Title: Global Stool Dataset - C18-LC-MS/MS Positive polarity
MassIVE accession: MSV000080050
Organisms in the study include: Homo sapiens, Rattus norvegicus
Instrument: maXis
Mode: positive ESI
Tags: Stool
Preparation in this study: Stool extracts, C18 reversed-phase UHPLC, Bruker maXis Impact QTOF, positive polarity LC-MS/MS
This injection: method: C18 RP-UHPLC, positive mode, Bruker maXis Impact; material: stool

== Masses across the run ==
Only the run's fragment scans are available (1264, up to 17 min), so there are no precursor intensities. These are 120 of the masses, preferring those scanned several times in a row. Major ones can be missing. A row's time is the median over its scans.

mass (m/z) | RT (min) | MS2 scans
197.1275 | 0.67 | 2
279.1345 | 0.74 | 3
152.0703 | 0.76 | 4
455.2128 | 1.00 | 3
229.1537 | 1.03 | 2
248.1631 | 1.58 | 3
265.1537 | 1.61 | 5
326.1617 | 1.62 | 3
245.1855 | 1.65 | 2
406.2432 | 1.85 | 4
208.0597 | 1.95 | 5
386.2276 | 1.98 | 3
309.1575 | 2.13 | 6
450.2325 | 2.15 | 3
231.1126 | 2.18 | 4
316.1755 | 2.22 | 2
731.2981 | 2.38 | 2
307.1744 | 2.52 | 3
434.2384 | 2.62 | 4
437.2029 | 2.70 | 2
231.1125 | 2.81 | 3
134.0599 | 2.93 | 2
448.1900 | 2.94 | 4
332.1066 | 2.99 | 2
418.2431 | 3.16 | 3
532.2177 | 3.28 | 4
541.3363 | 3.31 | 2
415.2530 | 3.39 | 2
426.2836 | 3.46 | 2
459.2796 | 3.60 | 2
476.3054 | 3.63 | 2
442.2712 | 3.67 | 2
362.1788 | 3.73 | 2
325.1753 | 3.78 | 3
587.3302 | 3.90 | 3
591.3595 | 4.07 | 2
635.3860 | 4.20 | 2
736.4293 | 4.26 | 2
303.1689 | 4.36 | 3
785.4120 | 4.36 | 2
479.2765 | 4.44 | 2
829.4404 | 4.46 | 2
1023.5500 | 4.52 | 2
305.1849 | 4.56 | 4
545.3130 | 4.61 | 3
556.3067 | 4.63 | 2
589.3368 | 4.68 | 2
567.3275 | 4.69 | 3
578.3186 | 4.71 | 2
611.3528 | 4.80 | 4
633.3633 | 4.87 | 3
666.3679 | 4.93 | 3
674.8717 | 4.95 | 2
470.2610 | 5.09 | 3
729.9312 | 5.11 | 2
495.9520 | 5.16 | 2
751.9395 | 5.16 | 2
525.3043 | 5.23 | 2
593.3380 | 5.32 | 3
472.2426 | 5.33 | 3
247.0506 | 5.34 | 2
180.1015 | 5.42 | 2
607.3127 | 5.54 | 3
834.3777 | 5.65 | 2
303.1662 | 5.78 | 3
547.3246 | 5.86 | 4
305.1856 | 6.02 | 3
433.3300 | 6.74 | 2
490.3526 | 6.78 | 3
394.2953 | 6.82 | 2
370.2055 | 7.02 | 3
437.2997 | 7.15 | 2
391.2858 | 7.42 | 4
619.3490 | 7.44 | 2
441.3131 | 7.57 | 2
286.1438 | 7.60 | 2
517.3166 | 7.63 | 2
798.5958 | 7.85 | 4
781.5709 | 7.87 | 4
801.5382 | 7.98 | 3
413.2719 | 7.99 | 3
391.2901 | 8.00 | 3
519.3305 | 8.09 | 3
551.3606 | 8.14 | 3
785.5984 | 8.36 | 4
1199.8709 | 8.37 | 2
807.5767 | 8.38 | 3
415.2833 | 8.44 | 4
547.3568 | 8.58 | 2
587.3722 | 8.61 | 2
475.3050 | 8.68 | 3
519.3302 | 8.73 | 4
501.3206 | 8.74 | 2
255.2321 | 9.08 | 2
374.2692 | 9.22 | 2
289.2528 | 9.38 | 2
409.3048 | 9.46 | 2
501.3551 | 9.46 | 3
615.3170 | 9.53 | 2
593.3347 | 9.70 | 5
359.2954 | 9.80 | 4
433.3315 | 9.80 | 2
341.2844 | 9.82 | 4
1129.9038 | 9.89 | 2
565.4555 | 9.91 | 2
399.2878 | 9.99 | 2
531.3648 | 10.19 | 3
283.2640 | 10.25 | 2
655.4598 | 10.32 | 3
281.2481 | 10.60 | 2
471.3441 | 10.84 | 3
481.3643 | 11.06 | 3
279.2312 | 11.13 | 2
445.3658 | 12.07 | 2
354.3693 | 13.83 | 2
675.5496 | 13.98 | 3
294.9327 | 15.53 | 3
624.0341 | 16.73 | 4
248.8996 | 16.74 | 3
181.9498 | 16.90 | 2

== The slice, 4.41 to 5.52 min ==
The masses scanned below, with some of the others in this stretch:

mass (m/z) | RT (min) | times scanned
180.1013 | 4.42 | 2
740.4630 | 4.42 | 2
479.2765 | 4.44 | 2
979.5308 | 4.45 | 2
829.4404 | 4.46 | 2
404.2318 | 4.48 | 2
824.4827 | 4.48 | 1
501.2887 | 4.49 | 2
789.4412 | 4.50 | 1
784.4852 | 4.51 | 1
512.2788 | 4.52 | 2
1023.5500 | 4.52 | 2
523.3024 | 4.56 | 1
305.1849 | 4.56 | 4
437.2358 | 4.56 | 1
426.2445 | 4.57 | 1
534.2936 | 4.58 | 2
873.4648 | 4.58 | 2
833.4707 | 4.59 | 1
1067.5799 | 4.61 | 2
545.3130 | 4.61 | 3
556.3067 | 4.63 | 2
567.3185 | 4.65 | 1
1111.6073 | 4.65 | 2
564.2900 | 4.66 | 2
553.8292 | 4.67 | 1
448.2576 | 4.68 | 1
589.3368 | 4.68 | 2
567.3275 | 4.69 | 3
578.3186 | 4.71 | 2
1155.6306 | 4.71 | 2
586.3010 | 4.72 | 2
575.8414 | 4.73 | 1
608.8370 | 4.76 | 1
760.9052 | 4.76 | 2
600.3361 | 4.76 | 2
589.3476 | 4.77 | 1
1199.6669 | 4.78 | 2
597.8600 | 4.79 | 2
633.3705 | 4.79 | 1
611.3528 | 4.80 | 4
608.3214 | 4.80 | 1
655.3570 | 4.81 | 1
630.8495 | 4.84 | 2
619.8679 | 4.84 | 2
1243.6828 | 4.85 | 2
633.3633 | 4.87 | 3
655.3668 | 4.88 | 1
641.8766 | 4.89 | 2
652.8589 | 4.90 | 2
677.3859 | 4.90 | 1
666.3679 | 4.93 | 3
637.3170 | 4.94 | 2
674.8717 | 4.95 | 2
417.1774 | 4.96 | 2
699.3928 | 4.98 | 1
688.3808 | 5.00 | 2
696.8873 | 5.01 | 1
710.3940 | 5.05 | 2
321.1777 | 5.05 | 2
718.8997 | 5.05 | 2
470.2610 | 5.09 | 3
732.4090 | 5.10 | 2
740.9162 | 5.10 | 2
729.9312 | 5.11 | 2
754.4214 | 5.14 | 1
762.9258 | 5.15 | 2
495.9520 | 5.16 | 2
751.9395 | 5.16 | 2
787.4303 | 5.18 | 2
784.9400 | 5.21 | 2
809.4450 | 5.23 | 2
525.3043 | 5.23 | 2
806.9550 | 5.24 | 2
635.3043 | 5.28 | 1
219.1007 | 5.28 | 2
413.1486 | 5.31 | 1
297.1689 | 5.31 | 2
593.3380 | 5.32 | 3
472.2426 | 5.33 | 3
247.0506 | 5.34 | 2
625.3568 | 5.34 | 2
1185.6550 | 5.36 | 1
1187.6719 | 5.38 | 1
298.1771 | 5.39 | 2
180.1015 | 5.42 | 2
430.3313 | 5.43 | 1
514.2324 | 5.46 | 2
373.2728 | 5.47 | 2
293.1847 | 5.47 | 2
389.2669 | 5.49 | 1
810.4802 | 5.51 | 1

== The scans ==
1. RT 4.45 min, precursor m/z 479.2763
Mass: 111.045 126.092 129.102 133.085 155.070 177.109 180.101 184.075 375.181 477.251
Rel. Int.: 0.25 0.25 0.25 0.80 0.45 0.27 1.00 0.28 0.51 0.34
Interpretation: Small ions: 126.092 C7H12NO+, 111.045 C6H7O2+. Tentative formulas, best first: C25H39N2O7+ 0.16. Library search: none.

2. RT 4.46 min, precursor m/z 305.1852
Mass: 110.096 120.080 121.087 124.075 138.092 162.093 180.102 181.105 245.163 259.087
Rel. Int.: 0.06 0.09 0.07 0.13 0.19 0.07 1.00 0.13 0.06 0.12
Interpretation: Ion formula C17H25N2O3+; adduct and structure open. A better scan would help confirm this.
Fragment ions:
- 245.163: C15H21N2O+ (C2H4O2 lost)
- 138.092: C8H12NO+ (C9H13NO2 lost)
- 124.075: C7H10NO+ (C10H15NO2 lost)
- 121.087: C5H13O3+ (C12H12N2 lost)
- 120.080: C8H10N+ (C9H15NO3 lost)
- 110.096: C7H12N+ (C10H13NO3 lost)

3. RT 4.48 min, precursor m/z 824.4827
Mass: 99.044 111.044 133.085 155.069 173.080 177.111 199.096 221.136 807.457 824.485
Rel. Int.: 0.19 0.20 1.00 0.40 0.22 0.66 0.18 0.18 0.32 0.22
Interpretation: Best ion formula, uncertain: C36H74NO19+.
Fragment ions:
- 824.485: C36H74NO19+ precursor
- 807.457: C36H71O19+ (NH3 lost)
- 221.136: C10H21O5+
- 199.096: C10H15O4+
- 177.111: C8H17O4+
- 173.080: C8H13O4+
- 155.069: C8H11O3+
- 133.085: C6H13O3+
- 111.044: C6H7O2+
- 99.044: C5H7O2+

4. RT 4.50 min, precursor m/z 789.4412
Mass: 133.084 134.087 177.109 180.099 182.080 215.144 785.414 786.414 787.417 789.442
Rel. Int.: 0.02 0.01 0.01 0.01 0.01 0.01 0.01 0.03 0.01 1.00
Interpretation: Best ion formula, uncertain: C34H70NaO18+. Another ion of the same compound would help confirm this.

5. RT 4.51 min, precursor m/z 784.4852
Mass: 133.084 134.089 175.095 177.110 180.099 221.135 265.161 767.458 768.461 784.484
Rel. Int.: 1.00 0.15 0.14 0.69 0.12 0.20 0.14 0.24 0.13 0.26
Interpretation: [M+NH4]+ of C34H70O18, probably HO-PEG17-OH, OCCOCCOCCOCCOCCOCCOCCOCCOCCOCCOCCOCCOCCOCCOCCOCCOCCO. A better scan would help confirm this.
Fragment ions:
- 784.484: C34H74NO18+ precursor
- 768.461: C33H70NO18+ (CH4 lost)
- 767.458: C34H71O18+ (NH3 lost)
- 133.084: C6H13O3+ (*CCOCCOCCO)
Structure candidates for C34H70O18 [M+NH4]+, most likely first:
- HO-PEG17-OH, OCCOCCOCCOCCOCCOCCOCCOCCOCCOCCOCCOCCOCCOCCOCCOCCOCCO, p=76%
- none of these, p=24%

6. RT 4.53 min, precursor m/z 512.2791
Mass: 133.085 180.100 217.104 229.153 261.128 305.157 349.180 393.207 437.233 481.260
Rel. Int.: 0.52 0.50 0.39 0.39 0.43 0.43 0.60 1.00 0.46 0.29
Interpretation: Tentative formulas, best first: C25H42N3O6S+ 0.10. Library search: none.

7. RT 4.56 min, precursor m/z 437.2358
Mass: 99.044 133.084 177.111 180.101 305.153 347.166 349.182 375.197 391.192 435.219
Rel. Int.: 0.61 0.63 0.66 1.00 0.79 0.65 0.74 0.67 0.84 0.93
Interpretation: Precursor loses C2H6O to 391.192. No confident formula. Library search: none.

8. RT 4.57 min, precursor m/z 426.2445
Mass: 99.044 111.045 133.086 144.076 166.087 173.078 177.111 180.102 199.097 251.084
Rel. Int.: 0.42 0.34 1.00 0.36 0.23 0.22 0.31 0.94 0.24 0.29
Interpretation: Small ions: 144.076 C5H10N3O2+, 111.045 C6H7O2+. No confident formula. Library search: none.

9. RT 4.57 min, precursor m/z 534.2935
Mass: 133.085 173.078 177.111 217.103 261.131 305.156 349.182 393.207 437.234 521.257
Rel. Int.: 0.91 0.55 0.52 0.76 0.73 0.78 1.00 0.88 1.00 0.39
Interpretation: No confident formula. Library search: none.

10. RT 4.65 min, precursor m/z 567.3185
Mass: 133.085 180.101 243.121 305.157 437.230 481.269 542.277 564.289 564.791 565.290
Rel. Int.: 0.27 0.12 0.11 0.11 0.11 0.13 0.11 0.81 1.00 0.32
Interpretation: Best ion formula, uncertain: C25H52NaO10S+. This spectrum alone may not be enough to confirm it.

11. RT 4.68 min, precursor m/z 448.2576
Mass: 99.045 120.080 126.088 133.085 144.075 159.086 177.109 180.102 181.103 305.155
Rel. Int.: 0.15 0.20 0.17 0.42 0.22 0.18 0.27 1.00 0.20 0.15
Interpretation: Small ions: 144.075 C5H10N3O2+, 99.045 C5H7O2+. No confident formula. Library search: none.

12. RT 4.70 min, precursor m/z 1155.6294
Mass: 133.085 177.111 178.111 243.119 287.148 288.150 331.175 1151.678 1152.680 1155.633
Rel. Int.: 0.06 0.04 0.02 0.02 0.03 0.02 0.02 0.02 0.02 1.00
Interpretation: No confident formula. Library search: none.

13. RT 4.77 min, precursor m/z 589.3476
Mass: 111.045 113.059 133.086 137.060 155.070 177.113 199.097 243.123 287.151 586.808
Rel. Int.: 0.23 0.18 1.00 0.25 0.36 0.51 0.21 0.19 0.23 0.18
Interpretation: Small ions: 133.086 C6H13O3+, 111.045 C6H7O2+. Commonly read as 133.086 (polyethylene glycol unit), though other structures fit. No confident formula. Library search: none.

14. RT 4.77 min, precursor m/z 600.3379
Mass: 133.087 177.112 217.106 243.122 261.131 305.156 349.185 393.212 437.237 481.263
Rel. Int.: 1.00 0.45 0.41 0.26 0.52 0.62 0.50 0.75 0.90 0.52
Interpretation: No confident formula. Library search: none.

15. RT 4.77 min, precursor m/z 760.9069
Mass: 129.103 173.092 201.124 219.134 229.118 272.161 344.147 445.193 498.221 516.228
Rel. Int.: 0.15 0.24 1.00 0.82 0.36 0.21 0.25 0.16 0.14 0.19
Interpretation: No confident formula. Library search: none.

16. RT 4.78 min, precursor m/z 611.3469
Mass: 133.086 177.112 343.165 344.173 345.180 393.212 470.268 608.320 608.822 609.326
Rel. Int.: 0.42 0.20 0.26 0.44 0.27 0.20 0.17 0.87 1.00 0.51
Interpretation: Small ions: 133.086 C6H13O3+. Commonly read as 133.086 (polyethylene glycol unit), though other structures fit. No confident formula. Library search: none.

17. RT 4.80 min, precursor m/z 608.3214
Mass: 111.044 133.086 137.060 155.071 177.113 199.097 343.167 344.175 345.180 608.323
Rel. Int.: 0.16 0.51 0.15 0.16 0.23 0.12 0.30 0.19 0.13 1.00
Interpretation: Tentative formulas, best first: C28H51NO11P+ 0.20; C35H46NO8+ 0.12. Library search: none.

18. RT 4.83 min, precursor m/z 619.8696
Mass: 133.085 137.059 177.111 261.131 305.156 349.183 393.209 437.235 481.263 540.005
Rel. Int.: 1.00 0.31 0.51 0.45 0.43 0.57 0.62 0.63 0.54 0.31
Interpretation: Likely inorganic or metal-containing ion. A better scan would help confirm this.

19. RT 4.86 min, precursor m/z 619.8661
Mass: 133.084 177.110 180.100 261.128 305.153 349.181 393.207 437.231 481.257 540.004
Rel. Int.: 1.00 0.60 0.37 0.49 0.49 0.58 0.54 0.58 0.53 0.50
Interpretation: Likely inorganic or metal-containing ion. A better scan would help confirm this.

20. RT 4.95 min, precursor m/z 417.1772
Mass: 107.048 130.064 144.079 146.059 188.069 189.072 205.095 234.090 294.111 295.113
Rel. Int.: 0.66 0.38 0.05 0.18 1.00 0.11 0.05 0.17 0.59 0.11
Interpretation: Ion C25H25N2O4+, likely [M+H]+ of C25H24N2O4; structure open.
Fragment ions:
- 294.111: C18H16NO3+ (C7H9NO lost)
- 234.090: C16H12NO+ (C9H13NO3 lost)
- 188.069: C11H10NO2+
- 130.064: C9H8N+
- 107.048: C7H7O+

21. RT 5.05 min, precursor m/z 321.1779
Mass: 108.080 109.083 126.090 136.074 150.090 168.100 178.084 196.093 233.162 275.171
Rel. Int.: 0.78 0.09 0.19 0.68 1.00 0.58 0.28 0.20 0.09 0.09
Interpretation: Ion C17H25N2O4+, likely [M+H]+ of C17H24N2O4; structure open.
Fragment ions:
- 168.100: C9H14NO2+ (C8H11NO2 lost)
- 108.080: C7H10N+

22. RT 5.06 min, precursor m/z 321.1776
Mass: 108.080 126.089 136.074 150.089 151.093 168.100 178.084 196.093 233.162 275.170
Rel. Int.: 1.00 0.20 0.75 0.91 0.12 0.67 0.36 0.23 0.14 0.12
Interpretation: Precursor loses CH2O2 to 275.170. Tentative formulas, best first: C12H25N4O6+ 0.17. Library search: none.

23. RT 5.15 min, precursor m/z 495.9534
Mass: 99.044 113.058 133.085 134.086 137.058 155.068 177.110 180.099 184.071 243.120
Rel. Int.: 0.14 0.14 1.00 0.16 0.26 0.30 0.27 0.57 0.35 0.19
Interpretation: No confident formula. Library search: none.

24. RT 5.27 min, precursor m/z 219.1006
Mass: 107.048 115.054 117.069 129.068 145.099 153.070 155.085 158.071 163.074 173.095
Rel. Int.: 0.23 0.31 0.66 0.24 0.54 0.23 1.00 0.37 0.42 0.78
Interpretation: Ion formula C13H15O3+; adduct and structure open.
Fragment ions:
- 173.095: C12H13O+ (CH2O2 lost)
- 163.074: C10H11O2+ (C3H4O lost)
- 155.085: C12H11+ (CH2O2 + H2O lost)
- 153.070: C12H9+
- 117.069: C9H9+ (C4H6O3 lost)
- 115.054: C9H7+ (C4H8O3 lost)
- 107.048: C7H7O+ (C6H8O2 lost)

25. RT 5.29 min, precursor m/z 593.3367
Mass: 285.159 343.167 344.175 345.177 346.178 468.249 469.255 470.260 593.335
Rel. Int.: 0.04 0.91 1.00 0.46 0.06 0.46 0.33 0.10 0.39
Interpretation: Ion C33H45N4O6+, likely [M+H]+ of C33H44N4O6; structure open. Class: Tetrapyrroles and derivatives.
Fragment ions:
- 593.335: C33H45N4O6+ precursor
- 469.255: C28H37O6+ (C5H8N4 lost)
- 344.175: C22H22N3O+
- 285.159: C17H21N2O2+
Structure candidates for C33H44N4O6 [M+H]+, most likely first:
- CCC1=C(C)C(=O)NC1CC1=NC(=Cc2[nH]c(CC3NC(=O)C(CC)C3C)c(C)c2CCC(=O)O)C(CCC(=O)O)=C1C (in silico), p=12%
- CCC=C(C)C(Cc1[nH]c(C=C2N=C(CC3NC(=O)C(C)=C3CC)C(C)=C2CCC(=O)O)c(CCC(=O)O)c1C)NC=O, p=4%
- none of these, p=84%

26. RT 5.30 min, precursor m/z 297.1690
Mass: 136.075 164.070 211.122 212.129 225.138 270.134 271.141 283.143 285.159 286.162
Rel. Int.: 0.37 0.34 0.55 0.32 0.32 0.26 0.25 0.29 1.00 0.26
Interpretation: No confident formula. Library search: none.

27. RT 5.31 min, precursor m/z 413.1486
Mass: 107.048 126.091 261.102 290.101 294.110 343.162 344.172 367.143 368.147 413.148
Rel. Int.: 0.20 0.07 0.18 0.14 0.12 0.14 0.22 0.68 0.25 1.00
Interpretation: Ion C25H21N2O4+, likely [M+H]+ of C25H20N2O4; structure open.
Fragment ions:
- 413.148: C25H21N2O4+ precursor
- 367.143: C24H19N2O2+ (CH2O2 lost)
- 294.110: C18H16NO3+ (C7H5NO lost)
- 261.102: C17H13N2O+ (C8H8O3 lost)
- 126.091: C7H12NO+
- 107.048: C7H7O+

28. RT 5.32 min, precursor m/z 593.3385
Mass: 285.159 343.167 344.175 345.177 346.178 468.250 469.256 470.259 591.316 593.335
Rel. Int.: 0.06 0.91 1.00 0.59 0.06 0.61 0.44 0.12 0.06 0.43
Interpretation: Ion C33H45N4O6+, likely [M+H]+ of C33H44N4O6; structure open. Class: Tetrapyrroles and derivatives.
Fragment ions:
- 593.335: C33H45N4O6+ precursor
- 469.256: C28H37O6+ (C5H8N4 lost)
- 345.177: C14H25N4O6+
- 344.175: C22H22N3O+
- 285.159: C17H21N2O2+
Structure candidates for C33H44N4O6 [M+H]+, most likely first:
- CCC1=C(C)C(=O)NC1CC1=NC(=Cc2[nH]c(CC3NC(=O)C(CC)C3C)c(C)c2CCC(=O)O)C(CCC(=O)O)=C1C (in silico), p=12%
- CCC=C(C)C(Cc1[nH]c(C=C2N=C(CC3NC(=O)C(C)=C3CC)C(C)=C2CCC(=O)O)c(CCC(=O)O)c1C)NC=O, p=4%
- none of these, p=84%

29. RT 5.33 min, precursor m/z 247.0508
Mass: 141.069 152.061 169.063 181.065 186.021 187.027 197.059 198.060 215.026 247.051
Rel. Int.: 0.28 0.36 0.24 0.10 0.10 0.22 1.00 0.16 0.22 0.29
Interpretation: Small ions: 141.069 C11H9+. Tentative formulas, best first: C13H12O3P+ 0.44. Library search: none.

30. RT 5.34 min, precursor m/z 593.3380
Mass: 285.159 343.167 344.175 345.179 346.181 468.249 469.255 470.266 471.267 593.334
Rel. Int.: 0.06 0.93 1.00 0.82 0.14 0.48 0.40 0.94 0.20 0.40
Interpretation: Ion C33H45N4O6+, likely [M+H]+ of C33H44N4O6; structure open. Class: Tetrapyrroles and derivatives. A better scan would help confirm this.
Fragment ions:
- 593.334: C33H45N4O6+ precursor
- 469.255: C28H37O6+ (C5H8N4 lost)
- 345.179: C19H25N2O4+
- 344.175: C22H22N3O+
- 285.159: C17H21N2O2+
Structure candidates for C33H44N4O6 [M+H]+, most likely first:
- CCC1=C(C)C(=O)NC1CC1=NC(=Cc2[nH]c(CC3NC(=O)C(CC)C3C)c(C)c2CCC(=O)O)C(CCC(=O)O)=C1C (in silico), p=10%
- CCC=C(C)C(Cc1[nH]c(C=C2N=C(CC3NC(=O)C(C)=C3CC)C(C)=C2CCC(=O)O)c(CCC(=O)O)c1C)NC=O, p=3%
- none of these, p=87%

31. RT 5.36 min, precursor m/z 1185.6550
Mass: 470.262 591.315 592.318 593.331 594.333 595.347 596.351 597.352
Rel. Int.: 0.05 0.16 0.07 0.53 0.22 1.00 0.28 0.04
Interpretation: Ion formula C66H89N8O12+; adduct and structure open. Another ion of the same compound would help confirm this. Some main peaks are unassigned, so the spectrum may be mixed.

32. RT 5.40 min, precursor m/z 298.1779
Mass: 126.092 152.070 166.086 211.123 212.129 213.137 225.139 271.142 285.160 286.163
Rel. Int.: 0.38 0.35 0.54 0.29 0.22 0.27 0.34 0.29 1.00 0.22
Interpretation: No confident formula. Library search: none.

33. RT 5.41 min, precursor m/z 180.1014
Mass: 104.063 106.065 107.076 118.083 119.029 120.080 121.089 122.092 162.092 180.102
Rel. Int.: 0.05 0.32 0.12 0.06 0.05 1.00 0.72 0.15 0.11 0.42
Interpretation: Ion C10H14NO2+, likely [M+H]+ of C10H13NO2; structure open. Class: Pyridines and derivatives.
Fragment ions:
- 162.092: C10H12NO+ (H2O lost)
- 120.080: C8H10N+ (C2H4O2 lost)
- 106.065: C7H8N+ (C3H6O2 lost)

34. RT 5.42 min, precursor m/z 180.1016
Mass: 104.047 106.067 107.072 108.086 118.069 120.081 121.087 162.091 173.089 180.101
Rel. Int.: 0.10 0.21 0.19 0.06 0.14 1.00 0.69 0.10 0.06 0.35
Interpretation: Best ion formula, uncertain: C10H14NO2+. Possibly formed in the source.
Fragment ions:
- 162.091: C10H12NO+ (H2O lost)
- 120.081: C8H10N+ (C2H4O2 lost)

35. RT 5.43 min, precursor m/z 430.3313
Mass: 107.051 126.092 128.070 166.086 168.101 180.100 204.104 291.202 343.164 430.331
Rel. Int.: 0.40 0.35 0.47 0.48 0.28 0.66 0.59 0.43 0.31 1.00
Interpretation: Best ion formula, uncertain: C27H44NO3+. Some main peaks are unassigned, so the spectrum may be mixed.

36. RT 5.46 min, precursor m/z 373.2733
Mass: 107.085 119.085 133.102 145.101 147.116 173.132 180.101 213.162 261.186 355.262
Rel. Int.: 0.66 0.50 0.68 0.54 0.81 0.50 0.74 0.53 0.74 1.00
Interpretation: Precursor loses H2O to 355.262. Small ions: 147.116 C11H15+, 145.101 C11H13+, 133.102 C10H13+, 107.085 C8H11+. No confident formula. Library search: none.

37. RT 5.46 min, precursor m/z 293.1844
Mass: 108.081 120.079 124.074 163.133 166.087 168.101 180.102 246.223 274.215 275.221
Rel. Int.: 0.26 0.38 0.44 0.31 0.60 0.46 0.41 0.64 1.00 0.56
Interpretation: Best ion formula, uncertain: C16H25N2O3+. A better scan would help confirm this.

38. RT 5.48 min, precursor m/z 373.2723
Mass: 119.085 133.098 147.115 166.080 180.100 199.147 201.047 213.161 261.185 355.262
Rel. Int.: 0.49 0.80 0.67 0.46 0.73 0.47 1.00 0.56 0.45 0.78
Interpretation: Ion formula C24H37O3+; adduct and structure open. Some main peaks are unassigned, so the spectrum may be mixed.

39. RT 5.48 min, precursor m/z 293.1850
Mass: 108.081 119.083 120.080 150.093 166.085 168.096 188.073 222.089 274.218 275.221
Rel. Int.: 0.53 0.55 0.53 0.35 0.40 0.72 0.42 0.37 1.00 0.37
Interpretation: Best ion formula, uncertain: C16H25N2O3+. A better scan would help confirm this. Some main peaks are unassigned, so the spectrum may be mixed.

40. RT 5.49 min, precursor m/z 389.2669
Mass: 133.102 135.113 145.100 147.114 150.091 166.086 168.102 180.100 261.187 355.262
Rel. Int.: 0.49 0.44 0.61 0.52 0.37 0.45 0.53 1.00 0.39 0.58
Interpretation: Ion formula C24H37O4+; adduct and structure open. A better scan would help confirm this. Some main peaks are unassigned, so the spectrum may be mixed.

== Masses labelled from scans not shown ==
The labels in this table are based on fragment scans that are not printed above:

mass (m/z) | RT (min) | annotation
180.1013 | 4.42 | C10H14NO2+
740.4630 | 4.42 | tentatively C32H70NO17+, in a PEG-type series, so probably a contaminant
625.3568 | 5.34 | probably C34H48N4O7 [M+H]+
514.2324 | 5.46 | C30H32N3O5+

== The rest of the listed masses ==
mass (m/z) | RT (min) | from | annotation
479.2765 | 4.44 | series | likely an ethoxylated polymer, in a series 44.026 Da apart in neutral mass
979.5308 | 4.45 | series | likely an ethoxylated polymer, in a series 44.026 Da apart in neutral mass
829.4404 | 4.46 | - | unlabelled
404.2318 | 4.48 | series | likely an ethoxylated polymer, in a series 44.026 Da apart in neutral mass
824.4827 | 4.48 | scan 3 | tentatively C36H74NO19+, in a PEG-type series, so probably a contaminant
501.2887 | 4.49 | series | likely an ethoxylated polymer, in a series 44.026 Da apart in neutral mass
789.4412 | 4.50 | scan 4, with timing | probably [M+Na]+ of the molecule that gives 784.4852 (likely HO-PEG17-OH), usually a lab contaminant
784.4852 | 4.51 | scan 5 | likely HO-PEG17-OH, C34H70O18 [M+NH4]+, usually a lab contaminant
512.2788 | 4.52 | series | likely an ethoxylated polymer, in a series 44.026 Da apart in neutral mass
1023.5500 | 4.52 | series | likely an ethoxylated polymer, in a series 44.026 Da apart in neutral mass
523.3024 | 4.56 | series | likely an ethoxylated polymer, in a series 44.026 Da apart in neutral mass
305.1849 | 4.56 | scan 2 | probably C17H25N2O3+
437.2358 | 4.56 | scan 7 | unlabelled
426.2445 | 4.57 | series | likely an ethoxylated polymer, in a series 44.026 Da apart in neutral mass
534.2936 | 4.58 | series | likely an ethoxylated polymer, in a series 44.026 Da apart in neutral mass
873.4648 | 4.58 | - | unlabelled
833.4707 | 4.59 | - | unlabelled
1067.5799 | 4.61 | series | likely an ethoxylated polymer, in a series 44.026 Da apart in neutral mass
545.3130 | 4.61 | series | likely an ethoxylated polymer, in a series 44.026 Da apart in neutral mass
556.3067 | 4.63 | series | likely an ethoxylated polymer, in a series 44.026 Da apart in neutral mass
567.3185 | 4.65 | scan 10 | tentatively C25H52NaO10S+
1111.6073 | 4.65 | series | likely an ethoxylated polymer, in a series 44.026 Da apart in neutral mass
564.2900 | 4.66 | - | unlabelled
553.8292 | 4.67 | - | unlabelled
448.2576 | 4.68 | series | likely an ethoxylated polymer, in a series 44.026 Da apart in neutral mass
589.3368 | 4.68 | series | likely an ethoxylated polymer, in a series 44.026 Da apart in neutral mass
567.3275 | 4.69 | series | likely an ethoxylated polymer, in a series 44.026 Da apart in neutral mass
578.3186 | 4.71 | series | likely an ethoxylated polymer, in a series 44.026 Da apart in neutral mass
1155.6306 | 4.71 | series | likely an ethoxylated polymer, in a series 44.026 Da apart in neutral mass
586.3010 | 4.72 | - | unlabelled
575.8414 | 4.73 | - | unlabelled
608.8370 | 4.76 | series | likely an ethoxylated polymer, in a series 44.026 Da apart in neutral mass
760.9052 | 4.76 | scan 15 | unlabelled
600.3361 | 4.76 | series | likely an ethoxylated polymer, in a series 44.026 Da apart in neutral mass
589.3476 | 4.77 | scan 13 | unlabelled
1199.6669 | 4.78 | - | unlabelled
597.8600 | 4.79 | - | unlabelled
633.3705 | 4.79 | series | likely an ethoxylated polymer, in a series 44.026 Da apart in neutral mass
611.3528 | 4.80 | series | likely an ethoxylated polymer, in a series 44.026 Da apart in neutral mass
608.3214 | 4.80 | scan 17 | unlabelled
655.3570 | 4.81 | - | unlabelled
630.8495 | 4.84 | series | likely an ethoxylated polymer, in a series 44.026 Da apart in neutral mass
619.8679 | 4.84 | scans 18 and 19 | probably an inorganic or metal-containing ion, in a PEG-type series, so probably a contaminant
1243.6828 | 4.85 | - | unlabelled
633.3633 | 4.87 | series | likely an ethoxylated polymer, in a series 44.026 Da apart in neutral mass
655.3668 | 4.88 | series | likely an ethoxylated polymer, in a series 44.026 Da apart in neutral mass
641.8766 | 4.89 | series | likely an ethoxylated polymer, in a series 44.026 Da apart in neutral mass
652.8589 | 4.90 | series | likely an ethoxylated polymer, in a series 44.026 Da apart in neutral mass
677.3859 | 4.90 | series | likely an ethoxylated polymer, in a series 44.026 Da apart in neutral mass
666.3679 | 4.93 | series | likely an ethoxylated polymer, in a series 44.026 Da apart in neutral mass
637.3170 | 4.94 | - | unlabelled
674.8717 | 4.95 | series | likely an ethoxylated polymer, in a series 44.026 Da apart in neutral mass
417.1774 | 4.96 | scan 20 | probably C25H24N2O4 [M+H]+
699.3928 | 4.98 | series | likely an ethoxylated polymer, in a series 44.026 Da apart in neutral mass
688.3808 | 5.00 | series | likely an ethoxylated polymer, in a series 44.026 Da apart in neutral mass
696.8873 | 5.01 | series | likely an ethoxylated polymer, in a series 44.026 Da apart in neutral mass
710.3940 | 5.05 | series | likely an ethoxylated polymer, in a series 44.026 Da apart in neutral mass
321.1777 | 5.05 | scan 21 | probably C17H24N2O4 [M+H]+
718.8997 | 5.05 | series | likely an ethoxylated polymer, in a series 44.026 Da apart in neutral mass
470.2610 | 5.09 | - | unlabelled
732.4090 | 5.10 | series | likely an ethoxylated polymer, in a series 44.026 Da apart in neutral mass
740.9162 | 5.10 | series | likely an ethoxylated polymer, in a series 44.026 Da apart in neutral mass
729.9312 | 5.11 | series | likely an ethoxylated polymer, in a series 44.026 Da apart in neutral mass
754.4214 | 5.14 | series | likely an ethoxylated polymer, in a series 44.026 Da apart in neutral mass
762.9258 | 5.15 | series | likely an ethoxylated polymer, in a series 44.026 Da apart in neutral mass
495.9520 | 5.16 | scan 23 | unlabelled
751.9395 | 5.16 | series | likely an ethoxylated polymer, in a series 44.026 Da apart in neutral mass
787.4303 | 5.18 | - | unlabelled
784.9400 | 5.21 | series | likely an ethoxylated polymer, in a series 44.026 Da apart in neutral mass
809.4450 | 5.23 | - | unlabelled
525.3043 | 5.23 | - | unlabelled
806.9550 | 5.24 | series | likely an ethoxylated polymer, in a series 44.026 Da apart in neutral mass
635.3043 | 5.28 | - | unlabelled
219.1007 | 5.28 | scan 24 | C13H15O3+
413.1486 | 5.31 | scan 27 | probably C25H20N2O4 [M+H]+
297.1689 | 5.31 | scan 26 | unlabelled
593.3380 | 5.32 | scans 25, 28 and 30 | probably C33H44N4O6 [M+H]+
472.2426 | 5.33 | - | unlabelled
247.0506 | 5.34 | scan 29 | unlabelled
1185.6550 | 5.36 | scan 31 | probably C66H89N8O12+ (the spectrum may be mixed)
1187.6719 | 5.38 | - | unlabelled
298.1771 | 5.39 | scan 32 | unlabelled
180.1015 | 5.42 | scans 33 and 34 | probably C10H13NO2 [M+H]+
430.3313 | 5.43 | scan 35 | tentatively C27H44NO3+ (the spectrum may be mixed)
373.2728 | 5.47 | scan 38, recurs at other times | probably C24H37O3+ (the spectrum may be mixed) (perhaps background, or a peak's tail)
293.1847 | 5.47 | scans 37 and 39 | tentatively C16H25N2O3+
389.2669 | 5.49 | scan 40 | probably C24H37O4+ (the spectrum may be mixed)
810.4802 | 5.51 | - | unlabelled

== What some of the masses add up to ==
- At 4.51 min, 2 masses probably come from one molecule, likely HO-PEG17-OH (C34H70O18), usually a lab contaminant: 784.4852 [M+NH4]+ and 789.4412 [M+Na]+.